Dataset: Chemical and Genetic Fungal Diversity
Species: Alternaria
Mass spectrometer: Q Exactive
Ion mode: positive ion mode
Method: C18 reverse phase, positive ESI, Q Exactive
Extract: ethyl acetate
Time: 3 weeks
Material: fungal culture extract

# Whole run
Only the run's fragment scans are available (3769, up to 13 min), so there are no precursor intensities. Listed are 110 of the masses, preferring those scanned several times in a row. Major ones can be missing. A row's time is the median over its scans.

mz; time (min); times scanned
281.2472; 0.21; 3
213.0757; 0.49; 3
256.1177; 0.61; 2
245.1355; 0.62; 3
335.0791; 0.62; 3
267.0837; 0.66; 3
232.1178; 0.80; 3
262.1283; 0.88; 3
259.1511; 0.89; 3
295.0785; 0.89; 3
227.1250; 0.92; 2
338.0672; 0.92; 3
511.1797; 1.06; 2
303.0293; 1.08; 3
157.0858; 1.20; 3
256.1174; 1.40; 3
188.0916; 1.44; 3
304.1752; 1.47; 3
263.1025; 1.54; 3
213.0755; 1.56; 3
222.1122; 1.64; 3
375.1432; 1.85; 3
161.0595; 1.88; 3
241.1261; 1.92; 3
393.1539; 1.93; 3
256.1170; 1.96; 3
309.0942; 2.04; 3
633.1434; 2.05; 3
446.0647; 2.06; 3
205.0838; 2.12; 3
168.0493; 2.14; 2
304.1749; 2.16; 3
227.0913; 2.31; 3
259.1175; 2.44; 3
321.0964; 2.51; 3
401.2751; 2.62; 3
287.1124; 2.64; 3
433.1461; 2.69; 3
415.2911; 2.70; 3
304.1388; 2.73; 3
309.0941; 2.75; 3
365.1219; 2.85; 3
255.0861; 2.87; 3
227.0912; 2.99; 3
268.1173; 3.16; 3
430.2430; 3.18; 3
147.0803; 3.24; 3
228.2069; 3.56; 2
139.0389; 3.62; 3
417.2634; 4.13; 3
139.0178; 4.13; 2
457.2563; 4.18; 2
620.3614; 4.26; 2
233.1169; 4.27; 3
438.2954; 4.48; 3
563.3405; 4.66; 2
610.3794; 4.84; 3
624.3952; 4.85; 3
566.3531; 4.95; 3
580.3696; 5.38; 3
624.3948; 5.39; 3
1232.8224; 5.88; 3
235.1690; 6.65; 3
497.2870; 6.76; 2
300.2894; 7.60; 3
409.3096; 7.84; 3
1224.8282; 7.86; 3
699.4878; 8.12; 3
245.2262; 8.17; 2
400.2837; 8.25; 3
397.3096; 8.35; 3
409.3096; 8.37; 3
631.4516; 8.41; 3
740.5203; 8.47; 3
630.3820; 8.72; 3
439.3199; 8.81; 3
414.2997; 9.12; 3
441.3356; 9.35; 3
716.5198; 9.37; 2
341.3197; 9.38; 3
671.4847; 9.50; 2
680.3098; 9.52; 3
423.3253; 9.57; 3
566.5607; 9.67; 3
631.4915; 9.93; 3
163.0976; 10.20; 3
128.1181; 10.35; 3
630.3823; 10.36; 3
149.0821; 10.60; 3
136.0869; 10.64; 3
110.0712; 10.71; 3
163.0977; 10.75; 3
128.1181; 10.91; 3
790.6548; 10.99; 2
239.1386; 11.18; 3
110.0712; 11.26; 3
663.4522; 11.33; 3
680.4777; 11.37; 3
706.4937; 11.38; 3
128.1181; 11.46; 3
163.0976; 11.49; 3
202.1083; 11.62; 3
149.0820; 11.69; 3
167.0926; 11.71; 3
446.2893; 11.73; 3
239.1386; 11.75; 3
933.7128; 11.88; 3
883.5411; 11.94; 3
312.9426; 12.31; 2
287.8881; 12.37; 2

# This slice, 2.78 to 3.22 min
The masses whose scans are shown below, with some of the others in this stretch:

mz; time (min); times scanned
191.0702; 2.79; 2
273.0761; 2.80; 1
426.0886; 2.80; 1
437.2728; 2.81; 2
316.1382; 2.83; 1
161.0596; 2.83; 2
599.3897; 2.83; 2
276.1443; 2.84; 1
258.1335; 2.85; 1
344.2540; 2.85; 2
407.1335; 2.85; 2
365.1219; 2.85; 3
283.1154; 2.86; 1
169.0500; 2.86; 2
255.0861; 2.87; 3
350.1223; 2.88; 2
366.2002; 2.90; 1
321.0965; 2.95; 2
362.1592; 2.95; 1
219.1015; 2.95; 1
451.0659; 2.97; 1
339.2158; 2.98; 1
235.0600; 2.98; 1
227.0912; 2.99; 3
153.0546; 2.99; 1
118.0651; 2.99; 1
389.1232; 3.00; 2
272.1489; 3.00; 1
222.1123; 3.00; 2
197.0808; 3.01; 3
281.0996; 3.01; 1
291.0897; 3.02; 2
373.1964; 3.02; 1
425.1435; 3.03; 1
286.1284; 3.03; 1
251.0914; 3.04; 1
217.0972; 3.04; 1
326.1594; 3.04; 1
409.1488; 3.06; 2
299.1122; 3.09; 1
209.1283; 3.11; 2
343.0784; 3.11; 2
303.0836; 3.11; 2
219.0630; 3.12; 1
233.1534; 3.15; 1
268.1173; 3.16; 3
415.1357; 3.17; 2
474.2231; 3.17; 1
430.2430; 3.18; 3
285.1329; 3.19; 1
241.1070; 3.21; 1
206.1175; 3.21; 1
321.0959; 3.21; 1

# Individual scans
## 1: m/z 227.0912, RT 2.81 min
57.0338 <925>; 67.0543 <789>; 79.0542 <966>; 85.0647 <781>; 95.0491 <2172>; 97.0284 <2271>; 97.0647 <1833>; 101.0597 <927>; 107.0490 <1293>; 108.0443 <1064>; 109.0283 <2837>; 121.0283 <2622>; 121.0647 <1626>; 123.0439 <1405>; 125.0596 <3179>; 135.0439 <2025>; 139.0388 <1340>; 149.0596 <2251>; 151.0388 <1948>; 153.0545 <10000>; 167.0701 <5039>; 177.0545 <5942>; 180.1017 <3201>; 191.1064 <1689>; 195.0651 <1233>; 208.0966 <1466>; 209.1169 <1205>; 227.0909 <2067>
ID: Likely formula C11H14O5 ([M+H]+, ion C11H15O5+). Confidence 0.81.
Possible structures for C11H14O5 [M+H]+ (probability): Sarracenin, COC(=O)C1=COC2OC3CC1C2C(C)O3: 18% | COC(=O)C1=COC(C)C2COC(=O)CC12: 6% | COC(=O)C1=COC2OC3OC(C)CC2C13: 4% | not listed: 72%
Assigned peaks: 57.0338 C3H5O+ | 67.0543 C5H7+ | 79.0542 C6H7+ | 85.0647 C5H9O+ | 95.0491 C6H7O+ | 97.0284 C5H5O2+ | 97.0647 C6H9O+ | 101.0597 C5H9O2+ | 107.0490 C7H7O+ | 109.0283 C6H5O2+ | 121.0283 C7H5O2+ | 121.0647 C8H9O+ | 123.0439 C7H7O2+ | 125.0596 C7H9O2+ | 135.0439 C8H7O2+ | 139.0388 C7H7O3+ | 149.0596 C9H9O2+ | 151.0388 C8H7O3+ | 153.0545 C8H9O3+ | 167.0701 C9H11O3+ | 177.0545 C10H9O3+ | 195.0651 C10H11O4+ | 227.0909 C11H15O5+ (precursor)

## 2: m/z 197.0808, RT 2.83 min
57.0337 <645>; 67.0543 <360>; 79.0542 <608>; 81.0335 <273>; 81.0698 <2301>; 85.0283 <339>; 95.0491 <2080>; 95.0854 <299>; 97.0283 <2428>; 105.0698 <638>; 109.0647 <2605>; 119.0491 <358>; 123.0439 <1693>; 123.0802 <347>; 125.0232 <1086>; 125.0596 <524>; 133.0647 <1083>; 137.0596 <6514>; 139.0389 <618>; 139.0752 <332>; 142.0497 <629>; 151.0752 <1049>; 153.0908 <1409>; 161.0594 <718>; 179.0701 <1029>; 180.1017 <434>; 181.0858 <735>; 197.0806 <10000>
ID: Likely formula C10H12O4 ([M+H]+, ion C10H13O4+). Confidence 0.90.
Assigned peaks: 57.0337 C3H5O+ | 67.0543 C5H7+ | 79.0542 C6H7+ | 81.0335 C5H5O+ | 81.0698 C6H9+ | 85.0283 C4H5O2+ | 95.0491 C6H7O+ | 95.0854 C7H11+ | 97.0283 C5H5O2+ | 105.0698 C8H9+ | 109.0647 C7H9O+ | 119.0491 C8H7O+ | 123.0439 C7H7O2+ | 123.0802 C8H11O+ | 125.0232 C6H5O3+ | 125.0596 C7H9O2+ | 133.0647 C9H9O+ | 137.0596 C8H9O2+ | 139.0389 C7H7O3+ | 139.0752 C8H11O2+ | 151.0752 C9H11O2+ | 153.0908 C9H13O2+ | 161.0594 C10H9O2+ | 179.0701 C10H11O3+ | 197.0806 C10H13O4+ (precursor)

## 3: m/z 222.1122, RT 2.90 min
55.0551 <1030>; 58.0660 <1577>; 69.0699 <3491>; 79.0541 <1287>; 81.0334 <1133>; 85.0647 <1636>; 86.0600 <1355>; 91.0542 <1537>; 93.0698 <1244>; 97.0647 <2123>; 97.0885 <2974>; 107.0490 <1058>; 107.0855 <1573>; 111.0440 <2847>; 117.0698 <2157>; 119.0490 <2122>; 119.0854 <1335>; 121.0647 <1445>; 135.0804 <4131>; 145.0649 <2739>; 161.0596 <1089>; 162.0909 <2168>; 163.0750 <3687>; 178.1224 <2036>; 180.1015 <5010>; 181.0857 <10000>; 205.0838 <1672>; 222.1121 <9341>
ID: Composition C12H16NO3+; not identified further. Confidence 0.98.
Assigned peaks: 55.0551 C4H7+ | 58.0660 C3H8N+ | 69.0699 C5H9+ | 79.0541 C6H7+ | 81.0334 C5H5O+ | 85.0647 C5H9O+ | 86.0600 C4H8NO+ | 91.0542 C7H7+ | 93.0698 C7H9+ | 97.0647 C6H9O+ | 107.0490 C7H7O+ | 107.0855 C8H11+ | 111.0440 C6H7O2+ | 117.0698 C9H9+ | 119.0490 C8H7O+ | 119.0854 C9H11+ | 121.0647 C8H9O+ | 135.0804 C9H11O+ | 145.0649 C10H9O+ | 161.0596 C10H9O2+ | 162.0909 C10H12NO+ | 163.0750 C10H11O2+ | 178.1224 C11H16NO+ | 180.1015 C10H14NO2+ | 181.0857 C10H13O3+ | 222.1121 C12H16NO3+ (precursor)

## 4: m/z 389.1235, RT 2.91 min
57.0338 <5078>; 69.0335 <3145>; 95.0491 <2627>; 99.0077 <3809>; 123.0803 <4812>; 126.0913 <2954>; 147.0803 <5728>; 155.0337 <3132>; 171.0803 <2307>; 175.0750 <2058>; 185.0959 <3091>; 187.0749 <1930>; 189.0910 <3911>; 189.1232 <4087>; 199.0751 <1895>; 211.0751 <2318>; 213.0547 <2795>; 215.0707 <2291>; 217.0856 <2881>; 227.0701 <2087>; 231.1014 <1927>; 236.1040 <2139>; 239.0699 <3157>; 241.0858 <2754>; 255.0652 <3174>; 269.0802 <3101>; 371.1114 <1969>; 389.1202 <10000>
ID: Tentative formulas, best first: C21H17N4O4+ 0.75. Under C21H17N4O4+: assigned ions: 269.0802 C16H13O4+, 255.0652 C15H11O4+, 241.0858 C15H13O3+, 239.0699 C15H11O3+, 227.0701 C14H11O3+, 217.0856 C13H13O3+, 215.0707 C13H11O3+, 213.0547 C13H9O3+, 211.0751 C14H11O2+, 199.0751 C13H11O2+, 187.0749 C12H11O2+, 185.0959 C13H13O+, 175.0750 C11H11O2+, 171.0803 C12H11O+, 155.0337 C7H7O4+, 147.0803 C10H11O+, 99.0077 C4H3O3+, 95.0491 C6H7O+, 69.0335 C4H5O+, 57.0338 C3H5O+.

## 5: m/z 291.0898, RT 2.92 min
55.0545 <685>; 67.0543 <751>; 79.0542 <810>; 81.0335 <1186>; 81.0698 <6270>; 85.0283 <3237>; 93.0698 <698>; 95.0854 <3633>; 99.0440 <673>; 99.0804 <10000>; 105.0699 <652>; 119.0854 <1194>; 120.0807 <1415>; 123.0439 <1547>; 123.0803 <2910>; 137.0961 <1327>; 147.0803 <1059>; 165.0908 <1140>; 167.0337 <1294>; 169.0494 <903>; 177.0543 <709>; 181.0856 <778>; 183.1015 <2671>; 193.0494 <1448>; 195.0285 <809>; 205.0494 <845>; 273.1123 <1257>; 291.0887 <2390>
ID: Tentative formulas, best first: C12H19O6S+ 0.76. If right, neutral C12H18O6S, [M+H]+. Under C12H19O6S+: peaks explained: 205.0494 C11H9O4+, 195.0285 C9H7O5+, 193.0494 C10H9O4+, 183.1015 C10H15O3+, 181.0856 C10H13O3+, 177.0543 C10H9O3+, 169.0494 C8H9O4+, 167.0337 C8H7O4+, 165.0908 C10H13O2+, 147.0803 C10H11O+, 137.0961 C9H13O+, 123.0803 C8H11O+, 123.0439 C7H7O2+, 119.0854 C9H11+, 105.0699 C8H9+, 99.0804 C6H11O+, 99.0440 C5H7O2+, 95.0854 C7H11+, 93.0698 C7H9+, 85.0283 C4H5O2+, 81.0698 C6H9+, 81.0335 C5H5O+, 79.0542 C6H7+, 67.0543 C5H7+, 55.0545 C4H7+.

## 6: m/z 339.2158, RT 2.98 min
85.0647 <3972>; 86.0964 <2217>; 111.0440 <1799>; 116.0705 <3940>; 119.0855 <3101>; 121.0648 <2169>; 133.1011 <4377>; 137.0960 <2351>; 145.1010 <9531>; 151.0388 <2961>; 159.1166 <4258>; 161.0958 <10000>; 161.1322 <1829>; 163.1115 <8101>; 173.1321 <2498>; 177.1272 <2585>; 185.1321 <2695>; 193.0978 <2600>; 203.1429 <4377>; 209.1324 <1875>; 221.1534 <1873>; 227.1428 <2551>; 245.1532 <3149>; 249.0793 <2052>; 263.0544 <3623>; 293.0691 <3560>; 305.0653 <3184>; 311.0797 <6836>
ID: By mass alone: 173.1321 C13H17+, 163.1115 C11H15O+, 161.1322 C12H17+, 159.1166 C12H15+, 145.1010 C11H13+, 137.0960 C9H13O+, 133.1011 C10H13+, 121.0648 C8H9O+, 119.0855 C9H11+, 116.0705 C5H10NO2+, 111.0440 C6H7O2+, 86.0964 C5H12N+, 85.0647 C5H9O+. Possible markers: 86.0964 (leucine or isoleucine immonium).

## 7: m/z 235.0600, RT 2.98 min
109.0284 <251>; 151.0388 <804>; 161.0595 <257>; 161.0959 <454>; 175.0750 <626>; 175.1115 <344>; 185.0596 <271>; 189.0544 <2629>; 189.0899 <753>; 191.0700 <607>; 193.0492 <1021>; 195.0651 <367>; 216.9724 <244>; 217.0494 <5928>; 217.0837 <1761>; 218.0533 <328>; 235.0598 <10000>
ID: Composition C12H11O5+; not identified further. Confidence 1.00.
Assigned peaks: 109.0284 C6H5O2+ | 151.0388 C8H7O3+ | 161.0595 C10H9O2+ | 189.0544 C11H9O3+ | 191.0700 C11H11O3+ | 193.0492 C10H9O4+ | 217.0494 C12H9O4+ | 235.0598 C12H11O5+ (precursor)

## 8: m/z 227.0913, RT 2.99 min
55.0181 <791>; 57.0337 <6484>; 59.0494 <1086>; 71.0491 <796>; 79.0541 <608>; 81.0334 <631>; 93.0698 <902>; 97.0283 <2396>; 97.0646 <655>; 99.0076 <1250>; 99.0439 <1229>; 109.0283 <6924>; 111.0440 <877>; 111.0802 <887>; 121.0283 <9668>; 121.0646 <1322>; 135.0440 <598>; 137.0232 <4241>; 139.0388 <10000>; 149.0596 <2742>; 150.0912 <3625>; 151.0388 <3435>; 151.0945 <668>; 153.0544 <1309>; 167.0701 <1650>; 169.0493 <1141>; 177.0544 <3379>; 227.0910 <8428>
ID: Likely formula C11H14O5 ([M+H]+, ion C11H15O5+). Confidence 0.82.
Possible structures for C11H14O5 [M+H]+ (probability): Sarracenin, COC(=O)C1=COC2OC3CC1C2C(C)O3: 19% | COC(=O)C1=COC2OC3OC(C)CC2C13: 6% | (2'-oxodelitpyrone A, CCC(=O)C(O)c1c(OC)cc(=O)oc1C: 3% | not listed: 72%
Assigned peaks: 55.0181 C3H3O+ | 57.0337 C3H5O+ | 59.0494 C3H7O+ | 71.0491 C4H7O+ | 79.0541 C6H7+ | 81.0334 C5H5O+ | 93.0698 C7H9+ | 97.0283 C5H5O2+ | 97.0646 C6H9O+ | 99.0076 C4H3O3+ | 99.0439 C5H7O2+ | 109.0283 C6H5O2+ | 111.0440 C6H7O2+ | 111.0802 C7H11O+ | 121.0283 C7H5O2+ | 121.0646 C8H9O+ | 135.0440 C8H7O2+ | 137.0232 C7H5O3+ | 139.0388 C7H7O3+ | 149.0596 C9H9O2+ | 151.0388 C8H7O3+ | 153.0544 C8H9O3+ | 167.0701 C9H11O3+ | 169.0493 C8H9O4+ | 177.0544 C10H9O3+ | 227.0910 C11H15O5+ (precursor)

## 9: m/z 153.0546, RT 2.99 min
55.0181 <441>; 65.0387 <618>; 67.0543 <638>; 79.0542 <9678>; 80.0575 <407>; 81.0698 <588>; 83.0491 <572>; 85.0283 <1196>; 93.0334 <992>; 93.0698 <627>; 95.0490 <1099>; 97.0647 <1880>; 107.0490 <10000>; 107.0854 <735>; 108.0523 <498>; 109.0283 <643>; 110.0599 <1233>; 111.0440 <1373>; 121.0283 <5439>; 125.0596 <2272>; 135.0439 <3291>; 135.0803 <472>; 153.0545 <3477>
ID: Composition C8H9O3+; not identified further. Confidence 1.00.
Assigned peaks: 55.0181 C3H3O+ | 65.0387 C5H5+ | 67.0543 C5H7+ | 79.0542 C6H7+ | 81.0698 C6H9+ | 83.0491 C5H7O+ | 85.0283 C4H5O2+ | 93.0334 C6H5O+ | 95.0490 C6H7O+ | 97.0647 C6H9O+ | 107.0490 C7H7O+ | 109.0283 C6H5O2+ | 111.0440 C6H7O2+ | 121.0283 C7H5O2+ | 125.0596 C7H9O2+ | 135.0439 C8H7O2+ | 153.0545 C8H9O3+ (precursor)

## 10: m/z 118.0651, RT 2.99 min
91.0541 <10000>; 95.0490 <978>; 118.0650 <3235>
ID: Composition C8H8N+; not identified further. Possibly formed in the source. Confidence 1.00.
Assigned peaks: 91.0541 C7H7+ | 118.0650 C8H8N+ (precursor)

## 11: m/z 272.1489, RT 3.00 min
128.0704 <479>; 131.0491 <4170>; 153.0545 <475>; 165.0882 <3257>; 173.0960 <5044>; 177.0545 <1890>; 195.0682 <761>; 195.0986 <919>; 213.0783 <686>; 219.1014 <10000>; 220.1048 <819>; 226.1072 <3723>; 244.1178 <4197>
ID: Composition C13H22NO5+; not identified further. Confidence 0.93.
Assigned peaks: 131.0491 C9H7O+ | 153.0545 C8H9O3+ | 173.0960 C12H13O+ | 177.0545 C10H9O3+ | 219.1014 C13H15O3+ | 226.1072 C11H16NO4+ | 244.1178 C11H18NO5+

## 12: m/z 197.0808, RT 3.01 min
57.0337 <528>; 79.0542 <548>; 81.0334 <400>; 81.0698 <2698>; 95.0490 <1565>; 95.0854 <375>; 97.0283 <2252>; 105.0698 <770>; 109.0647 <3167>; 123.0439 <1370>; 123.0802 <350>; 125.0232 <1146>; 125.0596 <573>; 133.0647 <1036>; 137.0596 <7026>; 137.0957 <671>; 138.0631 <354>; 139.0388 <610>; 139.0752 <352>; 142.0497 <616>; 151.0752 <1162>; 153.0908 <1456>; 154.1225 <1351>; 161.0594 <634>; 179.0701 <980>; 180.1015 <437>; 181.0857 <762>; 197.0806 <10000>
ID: Composition C10H13O4+; not identified further. Confidence 1.00.
Assigned peaks: 57.0337 C3H5O+ | 79.0542 C6H7+ | 81.0334 C5H5O+ | 81.0698 C6H9+ | 95.0490 C6H7O+ | 95.0854 C7H11+ | 97.0283 C5H5O2+ | 105.0698 C8H9+ | 109.0647 C7H9O+ | 123.0439 C7H7O2+ | 123.0802 C8H11O+ | 125.0232 C6H5O3+ | 125.0596 C7H9O2+ | 133.0647 C9H9O+ | 137.0596 C8H9O2+ | 139.0388 C7H7O3+ | 139.0752 C8H11O2+ | 151.0752 C9H11O2+ | 153.0908 C9H13O2+ | 161.0594 C10H9O2+ | 179.0701 C10H11O3+ | 197.0806 C10H13O4+ (precursor)

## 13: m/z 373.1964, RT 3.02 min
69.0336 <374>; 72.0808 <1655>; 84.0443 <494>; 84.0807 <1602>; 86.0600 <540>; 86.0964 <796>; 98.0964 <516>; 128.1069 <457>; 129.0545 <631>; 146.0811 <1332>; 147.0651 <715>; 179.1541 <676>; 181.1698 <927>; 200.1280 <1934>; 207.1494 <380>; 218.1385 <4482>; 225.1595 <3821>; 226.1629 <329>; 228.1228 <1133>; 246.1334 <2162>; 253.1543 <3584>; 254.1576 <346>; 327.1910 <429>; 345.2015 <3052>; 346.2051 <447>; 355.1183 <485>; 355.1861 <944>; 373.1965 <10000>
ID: Likely formula C17H28N2O7 ([M+H]+, ion C17H29N2O7+). Confidence 0.84.
Assigned peaks: 69.0336 C4H5O+ | 72.0808 C4H10N+ | 84.0443 C4H6NO+ | 84.0807 C5H10N+ | 86.0600 C4H8NO+ | 86.0964 C5H12N+ | 98.0964 C6H12N+ | 128.1069 C7H14NO+ | 129.0545 C6H9O3+ | 146.0811 C6H12NO3+ | 147.0651 C6H11O4+ | 179.1541 C11H19N2+ | 181.1698 C11H21N2+ | 200.1280 C10H18NO3+ | 207.1494 C12H19N2O+ | 218.1385 C10H20NO4+ | 225.1595 C12H21N2O2+ | 228.1228 C11H18NO4+ | 246.1334 C11H20NO5+ | 253.1543 C13H21N2O3+ | 327.1910 C16H27N2O5+ | 345.2015 C16H29N2O6+ | 355.1861 C17H27N2O6+ | 373.1965 C17H29N2O7+ (precursor)

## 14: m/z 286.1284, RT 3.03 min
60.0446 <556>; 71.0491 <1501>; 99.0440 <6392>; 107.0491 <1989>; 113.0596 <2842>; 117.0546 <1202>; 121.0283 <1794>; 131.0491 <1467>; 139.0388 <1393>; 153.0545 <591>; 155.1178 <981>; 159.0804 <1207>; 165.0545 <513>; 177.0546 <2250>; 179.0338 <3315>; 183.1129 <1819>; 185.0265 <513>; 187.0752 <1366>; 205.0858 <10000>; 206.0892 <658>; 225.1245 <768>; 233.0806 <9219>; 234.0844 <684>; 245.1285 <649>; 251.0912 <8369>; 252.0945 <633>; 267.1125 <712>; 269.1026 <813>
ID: Composition C13H20NO6+; not identified further. Confidence 0.99.
Assigned peaks: 71.0491 C4H7O+ | 99.0440 C5H7O2+ | 107.0491 C7H7O+ | 113.0596 C6H9O2+ | 117.0546 C5H9O3+ | 121.0283 C7H5O2+ | 131.0491 C9H7O+ | 139.0388 C7H7O3+ | 153.0545 C8H9O3+ | 159.0804 C11H11O+ | 165.0545 C9H9O3+ | 177.0546 C10H9O3+ | 187.0752 C12H11O2+ | 205.0858 C12H13O3+ | 233.0806 C13H13O4+ | 251.0912 C13H15O5+ | 269.1026 C13H17O6+

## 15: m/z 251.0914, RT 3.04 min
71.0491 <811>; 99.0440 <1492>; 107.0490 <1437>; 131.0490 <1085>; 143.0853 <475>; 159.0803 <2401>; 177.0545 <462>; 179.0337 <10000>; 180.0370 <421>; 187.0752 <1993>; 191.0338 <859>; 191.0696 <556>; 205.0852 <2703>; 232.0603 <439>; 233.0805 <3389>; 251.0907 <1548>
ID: Composition C13H15O5+; not identified further. Confidence 1.00.
Assigned peaks: 71.0491 C4H7O+ | 99.0440 C5H7O2+ | 107.0490 C7H7O+ | 131.0490 C9H7O+ | 143.0853 C11H11+ | 159.0803 C11H11O+ | 177.0545 C10H9O3+ | 179.0337 C9H7O4+ | 187.0752 C12H11O2+ | 191.0338 C10H7O4+ | 191.0696 C11H11O3+ | 205.0852 C12H13O3+ | 233.0805 C13H13O4+ | 251.0907 C13H15O5+ (precursor)

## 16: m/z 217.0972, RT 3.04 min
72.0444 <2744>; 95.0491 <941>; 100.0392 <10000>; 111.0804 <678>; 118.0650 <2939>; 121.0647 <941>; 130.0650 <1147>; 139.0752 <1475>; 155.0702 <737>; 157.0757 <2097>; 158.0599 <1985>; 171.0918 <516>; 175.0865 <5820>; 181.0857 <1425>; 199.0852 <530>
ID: Composition C12H13N2O2+; not identified further. Confidence 1.00. Class: Indoles and derivatives.
Assigned peaks: 72.0444 C3H6NO+ | 95.0491 C6H7O+ | 100.0392 C4H6NO2+ | 118.0650 C8H8N+ | 121.0647 C8H9O+ | 130.0650 C9H8N+ | 139.0752 C8H11O2+ | 157.0757 C10H9N2+ | 158.0599 C10H8NO+ | 171.0918 C11H11N2+ | 175.0865 C10H11N2O+

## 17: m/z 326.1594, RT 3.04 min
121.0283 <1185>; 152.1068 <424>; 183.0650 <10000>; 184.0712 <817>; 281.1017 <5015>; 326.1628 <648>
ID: Composition C16H24NO6+; not identified further. Confidence 0.98.
Assigned peaks: 121.0283 C7H5O2+ | 152.1068 C9H14NO+ | 183.0650 C9H11O4+ | 281.1017 C14H17O6+ | 326.1628 C16H24NO6+ (precursor)

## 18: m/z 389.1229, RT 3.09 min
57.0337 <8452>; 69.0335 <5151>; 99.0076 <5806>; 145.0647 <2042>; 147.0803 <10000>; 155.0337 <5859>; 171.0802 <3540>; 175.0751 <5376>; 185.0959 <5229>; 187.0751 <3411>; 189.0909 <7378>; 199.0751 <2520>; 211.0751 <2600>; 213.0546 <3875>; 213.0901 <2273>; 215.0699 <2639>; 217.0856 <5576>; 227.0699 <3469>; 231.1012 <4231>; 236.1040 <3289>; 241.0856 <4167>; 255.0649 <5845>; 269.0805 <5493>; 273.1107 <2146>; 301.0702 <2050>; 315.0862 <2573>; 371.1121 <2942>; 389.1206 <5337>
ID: Composition C20H21O8+; not identified further. Confidence 0.95.
Assigned peaks: 57.0337 C3H5O+ | 69.0335 C4H5O+ | 99.0076 C4H3O3+ | 145.0647 C10H9O+ | 147.0803 C10H11O+ | 155.0337 C7H7O4+ | 171.0802 C12H11O+ | 175.0751 C11H11O2+ | 185.0959 C13H13O+ | 187.0751 C12H11O2+ | 189.0909 C12H13O2+ | 199.0751 C13H11O2+ | 211.0751 C14H11O2+ | 213.0546 C13H9O3+ | 213.0901 C14H13O2+ | 215.0699 C13H11O3+ | 217.0856 C13H13O3+ | 227.0699 C14H11O3+ | 231.1012 C14H15O3+ | 236.1040 C13H16O4+• | 241.0856 C15H13O3+ | 255.0649 C15H11O4+ | 269.0805 C16H13O4+ | 301.0702 C16H13O6+ | 315.0862 C17H15O6+ | 371.1121 C20H19O7+ | 389.1206 C20H21O8+ (precursor)

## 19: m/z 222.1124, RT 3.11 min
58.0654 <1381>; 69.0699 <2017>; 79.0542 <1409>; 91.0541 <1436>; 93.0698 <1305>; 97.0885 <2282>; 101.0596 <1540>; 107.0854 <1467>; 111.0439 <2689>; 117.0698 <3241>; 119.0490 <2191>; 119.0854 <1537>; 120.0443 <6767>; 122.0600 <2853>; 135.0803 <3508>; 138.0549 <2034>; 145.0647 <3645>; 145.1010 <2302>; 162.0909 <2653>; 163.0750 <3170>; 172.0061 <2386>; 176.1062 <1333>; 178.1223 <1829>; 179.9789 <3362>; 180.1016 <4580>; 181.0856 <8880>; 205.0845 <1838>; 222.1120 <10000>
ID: Composition C12H16NO3+; not identified further. Confidence 0.99.
Assigned peaks: 58.0654 C3H8N+ | 69.0699 C5H9+ | 79.0542 C6H7+ | 91.0541 C7H7+ | 93.0698 C7H9+ | 101.0596 C5H9O2+ | 107.0854 C8H11+ | 111.0439 C6H7O2+ | 117.0698 C9H9+ | 119.0490 C8H7O+ | 119.0854 C9H11+ | 120.0443 C7H6NO+ | 122.0600 C7H8NO+ | 135.0803 C9H11O+ | 138.0549 C7H8NO2+ | 145.0647 C10H9O+ | 145.1010 C11H13+ | 162.0909 C10H12NO+ | 163.0750 C10H11O2+ | 176.1062 C11H14NO+ | 178.1223 C11H16NO+ | 180.1016 C10H14NO2+ | 181.0856 C10H13O3+ | 222.1120 C12H16NO3+ (precursor)

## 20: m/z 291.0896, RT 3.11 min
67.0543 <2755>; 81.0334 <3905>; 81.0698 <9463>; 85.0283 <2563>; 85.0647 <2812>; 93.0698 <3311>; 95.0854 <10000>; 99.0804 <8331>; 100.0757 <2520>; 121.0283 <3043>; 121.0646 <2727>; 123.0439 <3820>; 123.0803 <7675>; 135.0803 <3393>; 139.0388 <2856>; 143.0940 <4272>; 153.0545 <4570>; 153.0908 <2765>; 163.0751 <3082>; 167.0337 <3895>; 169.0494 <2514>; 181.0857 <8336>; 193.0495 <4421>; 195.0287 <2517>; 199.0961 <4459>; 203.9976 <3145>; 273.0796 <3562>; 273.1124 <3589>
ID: Neutral losses: H2O to 273.0796. By mass alone: 169.0494 C8H9O4+, 153.0545 C8H9O3+, 139.0388 C7H7O3+, 135.0803 C9H11O+, 123.0803 C8H11O+, 123.0439 C7H7O2+, 121.0646 C8H9O+, 100.0757 C5H10NO+, 99.0804 C6H11O+, 95.0854 C7H11+, 93.0698 C7H9+, 85.0647 C5H9O+, 85.0283 C4H5O2+, 81.0698 C6H9+, 81.0334 C5H5O+, 67.0543 C5H7+.

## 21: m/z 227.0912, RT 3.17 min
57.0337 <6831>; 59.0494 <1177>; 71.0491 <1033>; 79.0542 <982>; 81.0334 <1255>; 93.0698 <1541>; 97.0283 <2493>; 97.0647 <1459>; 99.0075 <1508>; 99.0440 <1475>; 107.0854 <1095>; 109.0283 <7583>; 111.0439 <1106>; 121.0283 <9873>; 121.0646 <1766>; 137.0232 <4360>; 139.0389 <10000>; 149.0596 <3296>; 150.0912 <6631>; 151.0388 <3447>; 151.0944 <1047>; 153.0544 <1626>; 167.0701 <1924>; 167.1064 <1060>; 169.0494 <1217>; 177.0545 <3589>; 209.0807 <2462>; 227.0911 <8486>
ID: Likely formula C11H14O5 ([M+H]+, ion C11H15O5+). Confidence 0.82.
Possible structures for C11H14O5 [M+H]+ (probability): Sarracenin, COC(=O)C1=COC2OC3CC1C2C(C)O3: 20% | COC(=O)C1=COC2OC3OC(C)CC2C13: 6% | (2'-oxodelitpyrone A, CCC(=O)C(O)c1c(OC)cc(=O)oc1C: 3% | not listed: 71%
Assigned peaks: 57.0337 C3H5O+ | 59.0494 C3H7O+ | 71.0491 C4H7O+ | 79.0542 C6H7+ | 81.0334 C5H5O+ | 93.0698 C7H9+ | 97.0283 C5H5O2+ | 97.0647 C6H9O+ | 99.0075 C4H3O3+ | 99.0440 C5H7O2+ | 107.0854 C8H11+ | 109.0283 C6H5O2+ | 111.0439 C6H7O2+ | 121.0283 C7H5O2+ | 121.0646 C8H9O+ | 137.0232 C7H5O3+ | 139.0389 C7H7O3+ | 149.0596 C9H9O2+ | 151.0388 C8H7O3+ | 153.0544 C8H9O3+ | 167.0701 C9H11O3+ | 169.0494 C8H9O4+ | 177.0545 C10H9O3+ | 209.0807 C11H13O4+ | 227.0911 C11H15O5+ (precursor)

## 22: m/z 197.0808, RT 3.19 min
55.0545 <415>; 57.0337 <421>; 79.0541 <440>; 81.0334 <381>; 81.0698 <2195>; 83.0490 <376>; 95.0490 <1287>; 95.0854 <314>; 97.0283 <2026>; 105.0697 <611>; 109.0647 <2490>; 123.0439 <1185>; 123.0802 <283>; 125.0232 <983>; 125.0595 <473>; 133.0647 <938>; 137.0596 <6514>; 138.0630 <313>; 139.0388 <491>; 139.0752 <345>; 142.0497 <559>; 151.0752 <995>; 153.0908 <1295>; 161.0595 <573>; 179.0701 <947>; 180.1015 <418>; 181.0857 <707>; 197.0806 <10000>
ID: Composition C10H13O4+; not identified further. Confidence 1.00.
Assigned peaks: 55.0545 C4H7+ | 57.0337 C3H5O+ | 79.0541 C6H7+ | 81.0334 C5H5O+ | 81.0698 C6H9+ | 83.0490 C5H7O+ | 95.0490 C6H7O+ | 95.0854 C7H11+ | 97.0283 C5H5O2+ | 105.0697 C8H9+ | 109.0647 C7H9O+ | 123.0439 C7H7O2+ | 123.0802 C8H11O+ | 125.0232 C6H5O3+ | 125.0595 C7H9O2+ | 133.0647 C9H9O+ | 137.0596 C8H9O2+ | 139.0388 C7H7O3+ | 139.0752 C8H11O2+ | 151.0752 C9H11O2+ | 153.0908 C9H13O2+ | 161.0595 C10H9O2+ | 179.0701 C10H11O3+ | 197.0806 C10H13O4+ (precursor)

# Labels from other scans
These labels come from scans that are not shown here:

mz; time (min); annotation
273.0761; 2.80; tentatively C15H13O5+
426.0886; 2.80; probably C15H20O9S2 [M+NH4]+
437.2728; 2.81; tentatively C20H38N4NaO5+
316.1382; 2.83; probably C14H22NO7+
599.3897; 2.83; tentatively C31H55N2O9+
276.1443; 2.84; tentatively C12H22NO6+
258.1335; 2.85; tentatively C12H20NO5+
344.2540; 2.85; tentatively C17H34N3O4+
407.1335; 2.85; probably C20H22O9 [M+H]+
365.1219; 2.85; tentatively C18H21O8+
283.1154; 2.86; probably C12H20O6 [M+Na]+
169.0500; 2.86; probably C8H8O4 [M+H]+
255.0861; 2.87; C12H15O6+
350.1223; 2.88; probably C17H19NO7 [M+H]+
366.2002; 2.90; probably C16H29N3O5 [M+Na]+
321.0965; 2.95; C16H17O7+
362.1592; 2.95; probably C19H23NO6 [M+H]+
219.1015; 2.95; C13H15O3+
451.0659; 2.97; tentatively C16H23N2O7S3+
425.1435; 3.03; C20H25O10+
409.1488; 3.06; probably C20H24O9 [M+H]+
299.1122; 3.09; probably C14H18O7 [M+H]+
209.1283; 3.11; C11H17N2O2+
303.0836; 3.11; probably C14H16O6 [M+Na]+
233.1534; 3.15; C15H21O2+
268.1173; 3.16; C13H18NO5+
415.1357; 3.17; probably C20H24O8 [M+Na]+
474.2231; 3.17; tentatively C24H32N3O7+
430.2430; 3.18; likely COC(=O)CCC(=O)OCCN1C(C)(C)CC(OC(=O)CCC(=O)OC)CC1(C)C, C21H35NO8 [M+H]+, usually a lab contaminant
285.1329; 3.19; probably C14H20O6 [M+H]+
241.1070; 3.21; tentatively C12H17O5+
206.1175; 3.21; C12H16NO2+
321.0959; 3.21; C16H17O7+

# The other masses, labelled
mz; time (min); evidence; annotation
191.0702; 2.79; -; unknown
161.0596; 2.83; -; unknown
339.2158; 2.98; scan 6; unknown
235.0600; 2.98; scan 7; C12H11O5+
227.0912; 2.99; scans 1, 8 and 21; probably C11H14O5 [M+H]+
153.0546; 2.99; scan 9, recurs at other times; C8H9O3+ (perhaps background, or a peak's tail)
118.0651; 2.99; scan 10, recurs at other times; C8H8N+ (perhaps background, or a peak's tail)
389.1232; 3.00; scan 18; C20H21O8+
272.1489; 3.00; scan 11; C13H22NO5+
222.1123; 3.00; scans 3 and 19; C12H16NO3+
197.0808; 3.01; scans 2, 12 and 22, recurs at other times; probably C10H12O4 [M+H]+ (perhaps background, or a peak's tail)
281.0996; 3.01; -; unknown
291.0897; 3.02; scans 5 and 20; unknown
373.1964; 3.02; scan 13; probably C17H28N2O7 [M+H]+
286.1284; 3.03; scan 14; C13H20NO6+
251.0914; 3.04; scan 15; C13H15O5+
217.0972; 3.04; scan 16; C12H13N2O2+
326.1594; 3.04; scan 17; C16H24NO6+
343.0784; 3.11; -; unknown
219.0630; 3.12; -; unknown